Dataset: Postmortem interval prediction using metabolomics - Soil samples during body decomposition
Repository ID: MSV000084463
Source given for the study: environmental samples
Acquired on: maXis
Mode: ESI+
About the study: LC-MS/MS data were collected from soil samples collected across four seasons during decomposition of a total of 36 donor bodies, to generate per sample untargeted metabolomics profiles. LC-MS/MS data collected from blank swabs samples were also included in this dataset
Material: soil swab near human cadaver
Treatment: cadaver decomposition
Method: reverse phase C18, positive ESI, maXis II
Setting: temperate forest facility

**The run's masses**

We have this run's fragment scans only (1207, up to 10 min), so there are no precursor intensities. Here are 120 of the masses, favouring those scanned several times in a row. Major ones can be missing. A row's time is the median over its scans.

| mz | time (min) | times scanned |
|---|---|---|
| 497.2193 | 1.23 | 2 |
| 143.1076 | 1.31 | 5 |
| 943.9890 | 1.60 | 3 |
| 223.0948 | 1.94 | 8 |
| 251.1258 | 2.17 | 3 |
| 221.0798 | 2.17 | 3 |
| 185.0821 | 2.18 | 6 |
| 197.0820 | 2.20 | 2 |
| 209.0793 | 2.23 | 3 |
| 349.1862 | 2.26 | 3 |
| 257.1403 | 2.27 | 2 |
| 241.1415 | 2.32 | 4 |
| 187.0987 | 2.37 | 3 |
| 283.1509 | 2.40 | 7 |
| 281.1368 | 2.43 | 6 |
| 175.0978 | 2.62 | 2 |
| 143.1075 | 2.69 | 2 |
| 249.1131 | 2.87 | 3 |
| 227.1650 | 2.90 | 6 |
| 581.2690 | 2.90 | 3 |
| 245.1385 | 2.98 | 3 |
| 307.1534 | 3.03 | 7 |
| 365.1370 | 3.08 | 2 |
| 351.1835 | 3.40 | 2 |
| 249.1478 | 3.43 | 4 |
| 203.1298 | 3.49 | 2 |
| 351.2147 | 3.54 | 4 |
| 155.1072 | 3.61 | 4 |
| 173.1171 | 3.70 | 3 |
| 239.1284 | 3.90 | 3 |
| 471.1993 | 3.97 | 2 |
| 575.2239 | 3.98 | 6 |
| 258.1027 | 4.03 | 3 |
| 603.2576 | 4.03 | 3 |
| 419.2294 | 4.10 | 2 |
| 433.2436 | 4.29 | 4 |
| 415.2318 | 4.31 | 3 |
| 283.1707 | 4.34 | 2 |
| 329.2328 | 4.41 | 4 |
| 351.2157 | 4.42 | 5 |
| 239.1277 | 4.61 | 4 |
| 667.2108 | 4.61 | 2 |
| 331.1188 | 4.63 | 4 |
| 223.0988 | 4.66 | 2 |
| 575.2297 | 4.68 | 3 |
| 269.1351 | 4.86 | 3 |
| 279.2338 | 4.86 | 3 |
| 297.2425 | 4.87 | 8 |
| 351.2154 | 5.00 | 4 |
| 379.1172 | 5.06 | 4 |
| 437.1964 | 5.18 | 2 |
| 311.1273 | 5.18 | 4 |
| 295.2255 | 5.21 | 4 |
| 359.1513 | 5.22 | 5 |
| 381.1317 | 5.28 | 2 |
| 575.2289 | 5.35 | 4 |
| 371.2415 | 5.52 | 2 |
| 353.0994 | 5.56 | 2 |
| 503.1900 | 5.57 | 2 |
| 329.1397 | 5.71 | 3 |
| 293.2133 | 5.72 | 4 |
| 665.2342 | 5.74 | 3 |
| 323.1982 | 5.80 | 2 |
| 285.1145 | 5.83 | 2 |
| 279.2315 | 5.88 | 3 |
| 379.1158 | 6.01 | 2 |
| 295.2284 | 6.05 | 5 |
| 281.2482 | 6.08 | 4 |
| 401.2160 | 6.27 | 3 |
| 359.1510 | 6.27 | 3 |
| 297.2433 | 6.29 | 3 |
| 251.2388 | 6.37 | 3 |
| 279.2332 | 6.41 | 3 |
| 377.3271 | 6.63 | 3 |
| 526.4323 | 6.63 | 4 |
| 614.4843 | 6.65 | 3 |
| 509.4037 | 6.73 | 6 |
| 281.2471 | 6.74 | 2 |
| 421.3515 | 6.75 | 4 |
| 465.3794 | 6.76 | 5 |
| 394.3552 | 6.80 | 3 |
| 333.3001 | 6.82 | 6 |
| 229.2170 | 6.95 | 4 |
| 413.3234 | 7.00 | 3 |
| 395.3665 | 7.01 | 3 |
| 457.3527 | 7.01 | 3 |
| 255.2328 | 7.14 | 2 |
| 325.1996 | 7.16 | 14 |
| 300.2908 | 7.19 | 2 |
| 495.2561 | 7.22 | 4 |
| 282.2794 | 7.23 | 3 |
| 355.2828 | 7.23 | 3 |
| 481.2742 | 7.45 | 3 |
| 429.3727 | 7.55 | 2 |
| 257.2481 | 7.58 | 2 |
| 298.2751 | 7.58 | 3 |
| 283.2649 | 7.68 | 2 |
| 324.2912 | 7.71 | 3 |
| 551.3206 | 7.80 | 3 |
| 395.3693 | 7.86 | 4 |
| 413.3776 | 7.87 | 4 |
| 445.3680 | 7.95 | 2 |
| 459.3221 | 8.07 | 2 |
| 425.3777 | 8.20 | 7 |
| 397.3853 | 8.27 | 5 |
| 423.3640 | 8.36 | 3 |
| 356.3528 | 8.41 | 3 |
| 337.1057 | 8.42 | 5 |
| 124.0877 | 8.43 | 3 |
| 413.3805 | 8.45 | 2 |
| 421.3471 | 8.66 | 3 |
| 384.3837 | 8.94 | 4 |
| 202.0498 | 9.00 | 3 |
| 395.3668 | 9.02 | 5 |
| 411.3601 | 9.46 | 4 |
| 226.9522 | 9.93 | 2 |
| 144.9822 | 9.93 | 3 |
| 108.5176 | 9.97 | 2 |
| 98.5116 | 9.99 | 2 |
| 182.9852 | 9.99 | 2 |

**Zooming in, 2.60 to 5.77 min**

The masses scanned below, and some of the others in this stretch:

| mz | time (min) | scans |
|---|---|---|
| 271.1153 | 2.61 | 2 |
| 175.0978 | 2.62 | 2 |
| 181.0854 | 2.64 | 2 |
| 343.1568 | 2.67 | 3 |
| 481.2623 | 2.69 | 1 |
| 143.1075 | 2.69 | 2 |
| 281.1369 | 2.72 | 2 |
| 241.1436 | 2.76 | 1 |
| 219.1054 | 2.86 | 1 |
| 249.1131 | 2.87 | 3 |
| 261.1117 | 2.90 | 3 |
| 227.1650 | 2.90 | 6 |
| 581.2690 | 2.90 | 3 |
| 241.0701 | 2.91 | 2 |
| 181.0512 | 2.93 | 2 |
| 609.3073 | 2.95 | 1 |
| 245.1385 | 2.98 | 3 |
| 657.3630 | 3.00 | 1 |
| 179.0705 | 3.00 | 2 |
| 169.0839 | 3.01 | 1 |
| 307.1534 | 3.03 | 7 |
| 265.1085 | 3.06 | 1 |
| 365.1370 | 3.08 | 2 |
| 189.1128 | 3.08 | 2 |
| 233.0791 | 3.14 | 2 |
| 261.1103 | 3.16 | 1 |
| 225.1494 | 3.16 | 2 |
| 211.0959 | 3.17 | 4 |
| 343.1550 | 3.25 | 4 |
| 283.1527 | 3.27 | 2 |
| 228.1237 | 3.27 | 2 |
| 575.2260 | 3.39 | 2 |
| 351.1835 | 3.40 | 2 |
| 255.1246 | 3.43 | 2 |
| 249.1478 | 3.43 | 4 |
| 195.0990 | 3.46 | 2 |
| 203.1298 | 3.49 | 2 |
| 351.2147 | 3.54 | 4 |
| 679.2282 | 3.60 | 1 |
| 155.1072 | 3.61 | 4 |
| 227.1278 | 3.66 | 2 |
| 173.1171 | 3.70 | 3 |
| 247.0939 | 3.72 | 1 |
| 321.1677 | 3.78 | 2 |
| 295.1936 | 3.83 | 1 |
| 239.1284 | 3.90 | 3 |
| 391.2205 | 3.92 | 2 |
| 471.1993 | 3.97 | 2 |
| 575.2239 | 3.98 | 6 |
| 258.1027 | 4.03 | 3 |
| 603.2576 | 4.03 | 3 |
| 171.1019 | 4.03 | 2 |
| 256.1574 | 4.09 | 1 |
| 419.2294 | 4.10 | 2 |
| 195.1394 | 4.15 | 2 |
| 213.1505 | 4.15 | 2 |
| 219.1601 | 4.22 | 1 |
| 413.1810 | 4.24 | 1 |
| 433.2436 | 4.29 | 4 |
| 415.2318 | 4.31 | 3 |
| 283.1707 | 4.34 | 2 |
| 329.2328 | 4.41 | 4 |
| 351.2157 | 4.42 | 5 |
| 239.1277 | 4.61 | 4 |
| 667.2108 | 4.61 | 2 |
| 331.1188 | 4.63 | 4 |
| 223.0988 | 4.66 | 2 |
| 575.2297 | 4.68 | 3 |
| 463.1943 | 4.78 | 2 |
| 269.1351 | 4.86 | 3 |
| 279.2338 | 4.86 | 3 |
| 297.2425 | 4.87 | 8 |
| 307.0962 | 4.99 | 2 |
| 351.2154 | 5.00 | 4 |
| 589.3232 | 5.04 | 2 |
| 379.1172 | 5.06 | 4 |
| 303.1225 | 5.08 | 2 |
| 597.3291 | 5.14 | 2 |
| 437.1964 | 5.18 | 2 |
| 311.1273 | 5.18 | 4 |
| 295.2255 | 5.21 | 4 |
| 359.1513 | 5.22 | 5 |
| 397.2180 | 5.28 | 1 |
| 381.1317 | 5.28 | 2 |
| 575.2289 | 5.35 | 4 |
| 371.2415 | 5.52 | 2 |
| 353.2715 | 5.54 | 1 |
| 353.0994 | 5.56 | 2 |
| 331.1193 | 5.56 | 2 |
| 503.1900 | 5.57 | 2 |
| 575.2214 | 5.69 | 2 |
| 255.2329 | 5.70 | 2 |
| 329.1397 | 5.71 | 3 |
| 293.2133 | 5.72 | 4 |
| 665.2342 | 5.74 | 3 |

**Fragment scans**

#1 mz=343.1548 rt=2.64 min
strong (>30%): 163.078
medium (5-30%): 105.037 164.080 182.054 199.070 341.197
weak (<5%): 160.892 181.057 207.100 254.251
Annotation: Ion formula probably C20H23O5+. This scan alone may not settle the call. Some main peaks are unassigned, so the spectrum may be mixed.

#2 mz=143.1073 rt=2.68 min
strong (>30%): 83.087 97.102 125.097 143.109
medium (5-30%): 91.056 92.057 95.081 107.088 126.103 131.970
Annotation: Neutral losses: H2O to 125.097, CH2O2 to 97.102, C2H4O2 to 83.087. Ranked ion formulas (unconfirmed): C8H15O2+, score 0.89. The first would be C8H14O2 as [M+H]+. If C8H15O2+: peaks explained: 125.097 C8H13O+, 97.102 C7H13+, 83.087 C6H11+. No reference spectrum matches.

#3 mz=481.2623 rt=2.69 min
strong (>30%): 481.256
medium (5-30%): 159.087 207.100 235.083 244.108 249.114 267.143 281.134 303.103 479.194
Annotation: Ion formula probably C20H42NaO11+. Another ion of the same compound would help confirm this.

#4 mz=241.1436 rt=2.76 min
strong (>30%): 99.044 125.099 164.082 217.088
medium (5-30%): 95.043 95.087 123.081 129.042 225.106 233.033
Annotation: Neutral losses: C6H10O4 to 95.087. Fragments with one fitting formula: 95.087 C7H11+. No formula scored well. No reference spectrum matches.

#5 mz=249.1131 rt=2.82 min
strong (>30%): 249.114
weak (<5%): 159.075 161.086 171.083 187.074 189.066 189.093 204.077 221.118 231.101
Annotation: Ion formula probably C14H17O4+. This scan alone may not settle the call.

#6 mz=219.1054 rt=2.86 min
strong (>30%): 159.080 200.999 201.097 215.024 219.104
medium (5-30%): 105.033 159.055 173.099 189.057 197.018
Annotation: Neutral losses: H2O to 201.097, CH2O2 to 173.099. No formula scored well. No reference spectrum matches.

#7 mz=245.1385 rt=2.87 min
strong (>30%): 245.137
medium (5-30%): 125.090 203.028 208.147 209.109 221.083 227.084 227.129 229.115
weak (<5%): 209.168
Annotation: Ion formula probably C12H21O5+. This scan alone may not settle the call.

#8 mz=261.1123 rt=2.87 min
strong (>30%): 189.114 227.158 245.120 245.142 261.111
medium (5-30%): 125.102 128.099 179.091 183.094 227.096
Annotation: Ion formula probably C13H18NaO4+. Another ion of the same compound would help confirm this. Some main peaks are unassigned, so the spectrum may be mixed.

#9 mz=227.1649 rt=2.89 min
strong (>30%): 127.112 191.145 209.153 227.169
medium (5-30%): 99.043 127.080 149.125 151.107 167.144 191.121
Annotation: Neutral losses: H2O to 209.153, 2 H2O to 191.145, C2H4O2 to 167.144. Ranked ion formulas (unconfirmed): C13H23O3+, score 0.90. If C13H23O3+: assigned product ions: 209.153 C13H21O2+, 191.145 C13H19O+, 167.144 C11H19O+, 127.112 C8H15O+, 99.043 C5H7O2+. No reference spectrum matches.

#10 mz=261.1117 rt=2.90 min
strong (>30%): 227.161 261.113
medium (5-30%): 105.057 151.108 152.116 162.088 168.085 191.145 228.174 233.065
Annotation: Ion formula probably C13H18NaO4+. Another ion of the same compound would help confirm this. Some main peaks are unassigned, so the spectrum may be mixed.

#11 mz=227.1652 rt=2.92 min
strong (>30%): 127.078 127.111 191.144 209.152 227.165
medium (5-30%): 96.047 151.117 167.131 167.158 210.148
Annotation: Ion formula probably C13H23O3+.

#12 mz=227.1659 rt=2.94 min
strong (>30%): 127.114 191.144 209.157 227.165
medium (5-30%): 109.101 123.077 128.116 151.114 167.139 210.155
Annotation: Ion formula probably C13H23O3+. This scan alone may not settle the call.

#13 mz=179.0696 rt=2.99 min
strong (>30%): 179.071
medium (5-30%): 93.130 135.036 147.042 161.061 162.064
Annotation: Likely formula C10H10O3 ([M+H]+, ion C10H11O3+). Confidence 0.97.
Candidates for C10H10O3 [M+H]+, with the chance of each: Coniferyl aldehyde, COc1cc(C=CC=O)ccc1O, p=27%; 3-(2-hydroxy-3-methoxyphenyl)prop-2-enal, COc1cccc(C=CC=O)c1O, p=4%; Methyl 4-hydroxycinnamate, COC(=O)C=Cc1ccc(O)cc1, p=3%; other, p=66%
Peaks: m/z 147.042 C9H7O2+; m/z 161.061 C10H9O2+; m/z 179.071 C10H11O3+ precursor

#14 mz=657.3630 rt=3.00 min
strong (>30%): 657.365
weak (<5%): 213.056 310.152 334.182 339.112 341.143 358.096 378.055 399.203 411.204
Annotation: Ion formula probably C28H58NaO15+. Another ion of the same compound would help confirm this.

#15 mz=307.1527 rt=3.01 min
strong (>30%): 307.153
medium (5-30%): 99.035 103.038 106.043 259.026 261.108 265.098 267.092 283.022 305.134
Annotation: Fragments with one fitting formula: 103.038 C4H7O3+. No formula scored well. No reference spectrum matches.

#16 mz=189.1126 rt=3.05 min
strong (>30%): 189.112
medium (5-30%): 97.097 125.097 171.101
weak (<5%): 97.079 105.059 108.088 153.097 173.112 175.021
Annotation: Tentatively Azelaic acid, O=C(O)CCCCCCCC(=O)O (C9H16O4, [M+H]+). Confidence 0.66. Class: Fatty Acyls. This scan alone may not settle the call.
Candidates for C9H16O4 [M+H]+, with the chance of each: Azelaic acid, O=C(O)CCCCCCCC(=O)O, p=66%; other, p=34%
Peaks: m/z 125.097 C8H13O+; m/z 171.101 C9H15O3+; m/z 189.112 C9H17O4+ precursor

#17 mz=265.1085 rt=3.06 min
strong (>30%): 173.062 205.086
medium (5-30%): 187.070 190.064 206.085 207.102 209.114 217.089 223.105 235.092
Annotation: Ion formula C14H17O5+; adduct and structure open. This scan alone may not settle the call. Confidence 0.98.
Peaks: m/z 205.086 C12H13O3+; m/z 207.102 C12H15O3+

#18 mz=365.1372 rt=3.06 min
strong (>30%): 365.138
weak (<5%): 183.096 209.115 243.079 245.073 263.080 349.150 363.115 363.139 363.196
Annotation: Ion formula probably C20H22NaO5+. Another ion of the same compound would help confirm this.

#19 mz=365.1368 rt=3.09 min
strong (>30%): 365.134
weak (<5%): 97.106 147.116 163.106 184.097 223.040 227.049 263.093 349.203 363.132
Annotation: Ion formula probably C20H22NaO5+. Another ion of the same compound would help confirm this.

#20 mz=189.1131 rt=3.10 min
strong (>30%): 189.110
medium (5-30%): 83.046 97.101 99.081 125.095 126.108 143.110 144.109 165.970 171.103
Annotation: Likely formula C9H16O4 ([M+H]+, ion C9H17O4+).

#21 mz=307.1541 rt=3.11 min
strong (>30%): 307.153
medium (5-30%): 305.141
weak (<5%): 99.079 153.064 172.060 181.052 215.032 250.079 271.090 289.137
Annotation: Ion formula probably C17H23O5+. The call may need more than this one scan.

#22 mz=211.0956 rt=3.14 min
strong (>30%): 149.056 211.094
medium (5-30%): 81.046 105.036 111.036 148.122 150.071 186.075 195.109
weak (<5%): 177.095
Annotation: Ion formula C11H15O4+; adduct and structure open. This scan alone may not settle the call.

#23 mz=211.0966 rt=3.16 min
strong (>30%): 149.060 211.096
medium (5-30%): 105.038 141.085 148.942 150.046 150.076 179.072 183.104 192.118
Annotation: Tentatively 2-(2-Hydroxyethoxy)ethyl benzoate, O=C(OCCOCCO)c1ccccc1 (C11H14O4, [M+H]+).

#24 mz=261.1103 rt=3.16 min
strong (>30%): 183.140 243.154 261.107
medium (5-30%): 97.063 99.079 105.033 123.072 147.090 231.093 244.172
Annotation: Ion formula C13H18NaO4+; adduct and structure open. Another ion of the same compound would help confirm this.

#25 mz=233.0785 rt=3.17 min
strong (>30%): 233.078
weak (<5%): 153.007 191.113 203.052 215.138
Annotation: Ion formula probably C11H14NaO4+. Another ion of the same compound would help confirm this.

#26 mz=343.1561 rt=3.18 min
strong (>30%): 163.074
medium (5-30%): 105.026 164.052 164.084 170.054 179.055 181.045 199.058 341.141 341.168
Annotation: [M+H]+ of C20H22O5; a weak lead is Di(propylene glycol) dibenzoate, CC(COCC(C)OC(=O)c1ccccc1)OC(=O)c1ccccc1 or something close to it. This scan alone may not settle the call. Confidence 0.69.
Candidates for C20H22O5 [M+H]+, with the chance of each: Di(propylene glycol) dibenzoate, CC(COCC(C)OC(=O)c1ccccc1)OC(=O)c1ccccc1, p=35%; 2-(2-benzoyloxypropoxy)propyl benzoate, CC(COC(=O)c1ccccc1)OCC(C)OC(=O)c1ccccc1, p=4%; 3-(2-benzoyloxypropoxy)propyl benzoate, CC(COCCCOC(=O)c1ccccc1)OC(=O)c1ccccc1, p=3%; other, p=58%
Peaks: m/z 163.074 C10H11O2+; m/z 199.058 C9H11O5+

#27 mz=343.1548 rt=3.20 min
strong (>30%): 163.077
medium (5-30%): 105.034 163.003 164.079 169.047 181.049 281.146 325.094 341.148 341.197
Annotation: Likely Di(propylene glycol) dibenzoate, CC(COCC(C)OC(=O)c1ccccc1)OC(=O)c1ccccc1 or a close isomer (C20H22O5, [M+H]+). Confidence 0.75.
Candidates for C20H22O5 [M+H]+, with the chance of each: Di(propylene glycol) dibenzoate, CC(COCC(C)OC(=O)c1ccccc1)OC(=O)c1ccccc1, p=43%; 2-(2-benzoyloxypropoxy)propyl benzoate, CC(COC(=O)c1ccccc1)OCC(C)OC(=O)c1ccccc1, p=3%; other, p=54%
Peaks: m/z 105.034 C7H5O+; m/z 163.077 C10H11O2+; m/z 181.049 C9H9O4+

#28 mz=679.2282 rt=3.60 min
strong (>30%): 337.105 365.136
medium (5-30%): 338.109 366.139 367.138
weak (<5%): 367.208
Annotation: Ranked ion formulas (unconfirmed): C26H39N4O17+, score 0.12. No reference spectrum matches.

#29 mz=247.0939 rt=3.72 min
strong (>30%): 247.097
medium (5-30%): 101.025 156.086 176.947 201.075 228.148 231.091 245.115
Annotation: Ion formula probably C12H16NaO4+. Another ion of the same compound would help confirm this.

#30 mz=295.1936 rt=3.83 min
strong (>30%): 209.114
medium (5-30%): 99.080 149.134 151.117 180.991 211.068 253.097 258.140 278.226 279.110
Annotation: Fragments with one fitting formula: 149.134 C11H17+. No formula scored well. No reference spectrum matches.

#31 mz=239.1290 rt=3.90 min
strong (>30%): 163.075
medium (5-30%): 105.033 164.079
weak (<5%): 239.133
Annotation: Likely formula C13H18O4 ([M+H]+, ion C13H19O4+). Confidence 0.98. Class: Benzene and substituted derivatives.
Peaks: m/z 105.033 C7H5O+; m/z 163.075 C10H11O2+

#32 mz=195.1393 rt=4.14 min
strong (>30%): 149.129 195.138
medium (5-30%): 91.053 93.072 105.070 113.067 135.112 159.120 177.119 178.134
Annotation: Ion formula C12H19O2+; adduct and structure open. This scan alone may not settle the call.

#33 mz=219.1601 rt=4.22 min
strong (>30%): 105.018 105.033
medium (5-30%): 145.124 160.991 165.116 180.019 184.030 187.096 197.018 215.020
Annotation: Fragments with one fitting formula: 145.124 C8H17O2+. Ranked ion formulas (unconfirmed): C11H23O4+, score 0.12. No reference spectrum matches.

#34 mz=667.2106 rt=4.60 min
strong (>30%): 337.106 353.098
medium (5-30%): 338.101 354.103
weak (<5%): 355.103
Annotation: Ranked ion formulas (unconfirmed): C27H39O19+, score 0.22. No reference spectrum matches.

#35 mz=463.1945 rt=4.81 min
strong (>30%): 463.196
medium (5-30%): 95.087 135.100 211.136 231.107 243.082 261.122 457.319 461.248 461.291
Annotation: Fragments with one fitting formula: 135.100 C6H15O3+, 95.087 C7H11+. No formula scored well. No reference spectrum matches.

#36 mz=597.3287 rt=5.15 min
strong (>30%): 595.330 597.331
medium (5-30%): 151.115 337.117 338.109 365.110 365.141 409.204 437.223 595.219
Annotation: Ion formula probably C29H50NaO11+. Another ion of the same compound would help confirm this.

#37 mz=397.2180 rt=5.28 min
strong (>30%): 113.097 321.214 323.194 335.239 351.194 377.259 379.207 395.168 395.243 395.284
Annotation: Neutral losses: H2O to 379.207. No formula scored well. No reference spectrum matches.

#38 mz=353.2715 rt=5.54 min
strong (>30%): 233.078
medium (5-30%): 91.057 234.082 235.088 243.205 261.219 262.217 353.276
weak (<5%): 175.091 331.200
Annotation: Ion formula probably C21H37O4+. This scan alone may not settle the call.

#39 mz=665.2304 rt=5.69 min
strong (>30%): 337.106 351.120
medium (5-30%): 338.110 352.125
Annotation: Ranked ion formulas (unconfirmed): C28H41O18+, score 0.12. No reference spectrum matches.

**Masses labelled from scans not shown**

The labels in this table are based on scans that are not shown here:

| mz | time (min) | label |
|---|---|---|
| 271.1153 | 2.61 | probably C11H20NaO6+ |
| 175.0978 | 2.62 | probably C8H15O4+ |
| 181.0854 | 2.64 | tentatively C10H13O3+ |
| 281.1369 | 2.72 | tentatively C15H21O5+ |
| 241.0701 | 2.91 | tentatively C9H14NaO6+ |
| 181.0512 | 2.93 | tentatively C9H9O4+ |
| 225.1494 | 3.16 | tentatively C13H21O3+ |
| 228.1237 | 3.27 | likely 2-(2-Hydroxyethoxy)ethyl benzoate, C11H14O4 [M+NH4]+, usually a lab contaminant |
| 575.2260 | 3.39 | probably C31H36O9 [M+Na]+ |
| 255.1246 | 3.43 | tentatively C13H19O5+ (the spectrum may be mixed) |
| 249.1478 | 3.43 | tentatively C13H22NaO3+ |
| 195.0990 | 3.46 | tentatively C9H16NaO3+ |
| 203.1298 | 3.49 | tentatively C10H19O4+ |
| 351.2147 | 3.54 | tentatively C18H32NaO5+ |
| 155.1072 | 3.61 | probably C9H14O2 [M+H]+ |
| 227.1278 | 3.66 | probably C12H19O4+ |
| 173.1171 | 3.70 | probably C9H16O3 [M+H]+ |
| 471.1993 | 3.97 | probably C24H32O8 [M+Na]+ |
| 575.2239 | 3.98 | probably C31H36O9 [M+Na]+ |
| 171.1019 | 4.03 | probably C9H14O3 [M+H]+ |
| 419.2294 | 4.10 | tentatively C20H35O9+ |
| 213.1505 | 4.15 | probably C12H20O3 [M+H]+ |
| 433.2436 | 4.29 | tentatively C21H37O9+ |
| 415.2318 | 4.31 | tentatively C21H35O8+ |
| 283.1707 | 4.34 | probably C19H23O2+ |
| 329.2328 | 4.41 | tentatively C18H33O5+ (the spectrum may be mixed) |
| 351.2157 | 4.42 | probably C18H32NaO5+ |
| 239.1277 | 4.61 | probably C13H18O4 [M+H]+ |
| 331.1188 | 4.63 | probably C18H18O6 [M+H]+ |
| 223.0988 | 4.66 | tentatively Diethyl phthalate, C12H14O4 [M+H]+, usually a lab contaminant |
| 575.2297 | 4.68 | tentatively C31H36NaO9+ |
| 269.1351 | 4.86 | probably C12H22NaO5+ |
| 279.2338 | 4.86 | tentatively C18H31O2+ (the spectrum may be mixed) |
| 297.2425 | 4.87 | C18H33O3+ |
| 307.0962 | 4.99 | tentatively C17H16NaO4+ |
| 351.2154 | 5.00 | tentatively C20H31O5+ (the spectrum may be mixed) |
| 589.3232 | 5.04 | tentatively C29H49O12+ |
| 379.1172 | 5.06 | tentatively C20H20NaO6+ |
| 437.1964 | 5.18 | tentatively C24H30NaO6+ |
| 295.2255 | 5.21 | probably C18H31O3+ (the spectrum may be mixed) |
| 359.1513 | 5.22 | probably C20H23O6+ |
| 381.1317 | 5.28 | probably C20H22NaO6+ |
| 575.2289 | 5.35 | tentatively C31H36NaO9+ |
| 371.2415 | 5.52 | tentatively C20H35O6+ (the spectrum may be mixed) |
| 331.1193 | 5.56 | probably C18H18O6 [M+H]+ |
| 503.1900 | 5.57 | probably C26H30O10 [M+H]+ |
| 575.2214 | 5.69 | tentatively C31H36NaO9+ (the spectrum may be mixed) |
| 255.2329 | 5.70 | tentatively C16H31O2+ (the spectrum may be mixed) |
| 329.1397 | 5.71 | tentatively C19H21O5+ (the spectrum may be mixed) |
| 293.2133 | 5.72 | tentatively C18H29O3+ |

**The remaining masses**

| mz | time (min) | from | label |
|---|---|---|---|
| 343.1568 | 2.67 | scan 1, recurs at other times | tentatively C20H23O5+ (the spectrum may be mixed) (perhaps background, or a peak's tail) |
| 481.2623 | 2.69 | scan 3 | tentatively C20H42NaO11+ |
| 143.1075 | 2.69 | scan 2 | no label |
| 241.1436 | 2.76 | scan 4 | no label |
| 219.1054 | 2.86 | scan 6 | no label |
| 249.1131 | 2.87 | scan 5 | tentatively C14H17O4+ |
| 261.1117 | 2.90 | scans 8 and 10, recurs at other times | tentatively C13H18NaO4+ (the spectrum may be mixed) (perhaps background, or a peak's tail) |
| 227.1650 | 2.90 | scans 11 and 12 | tentatively C13H23O3+ |
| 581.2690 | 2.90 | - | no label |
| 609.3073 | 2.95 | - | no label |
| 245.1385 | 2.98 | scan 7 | tentatively C12H21O5+ |
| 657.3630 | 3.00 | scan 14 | tentatively C28H58NaO15+ |
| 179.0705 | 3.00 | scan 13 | probably C10H10O3 [M+H]+ |
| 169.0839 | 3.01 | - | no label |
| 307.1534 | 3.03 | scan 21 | tentatively C17H23O5+ |
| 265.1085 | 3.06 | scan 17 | probably C14H17O5+ |
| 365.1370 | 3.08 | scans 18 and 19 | tentatively C20H22NaO5+ |
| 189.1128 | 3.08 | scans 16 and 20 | tentatively Azelaic acid, C9H16O4 [M+H]+ |
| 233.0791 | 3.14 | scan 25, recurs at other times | tentatively C11H14NaO4+ (perhaps background, or a peak's tail) |
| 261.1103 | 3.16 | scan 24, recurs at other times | probably C13H18NaO4+ (perhaps background, or a peak's tail) |
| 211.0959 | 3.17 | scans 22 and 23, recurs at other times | tentatively 2-(2-Hydroxyethoxy)ethyl benzoate, C11H14O4 [M+H]+, usually a lab contaminant (perhaps background, or a peak's tail) |
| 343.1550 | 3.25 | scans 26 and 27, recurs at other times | likely Di(propylene glycol) dibenzoate or an isomer, C20H22O5 [M+H]+, usually a lab contaminant (perhaps background, or a peak's tail) |
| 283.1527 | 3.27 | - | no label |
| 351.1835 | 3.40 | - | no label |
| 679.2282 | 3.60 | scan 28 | no label |
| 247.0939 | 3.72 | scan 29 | tentatively C12H16NaO4+ |
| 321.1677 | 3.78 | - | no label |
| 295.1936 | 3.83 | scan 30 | no label |
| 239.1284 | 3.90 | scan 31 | probably C13H18O4 [M+H]+ |
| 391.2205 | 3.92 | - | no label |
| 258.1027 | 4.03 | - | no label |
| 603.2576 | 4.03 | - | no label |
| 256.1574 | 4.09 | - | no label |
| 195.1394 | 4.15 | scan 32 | probably C12H19O2+ |
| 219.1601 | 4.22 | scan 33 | no label |
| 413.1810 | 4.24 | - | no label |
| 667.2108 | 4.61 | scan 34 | no label |
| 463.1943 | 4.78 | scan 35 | no label |
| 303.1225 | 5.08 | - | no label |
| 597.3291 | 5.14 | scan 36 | tentatively C29H50NaO11+ |
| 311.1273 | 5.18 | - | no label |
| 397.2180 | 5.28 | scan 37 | no label |
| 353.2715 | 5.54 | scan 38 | tentatively C21H37O4+ |
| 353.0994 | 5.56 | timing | probably [M+Na]+ of the molecule that gives 331.1193 (C18H18O6) |
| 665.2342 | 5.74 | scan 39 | no label |

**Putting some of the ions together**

- At 5.56 min, 2 masses probably come from one molecule, C18H18O6: 331.1193 [M+H]+ and 353.0994 [M+Na]+.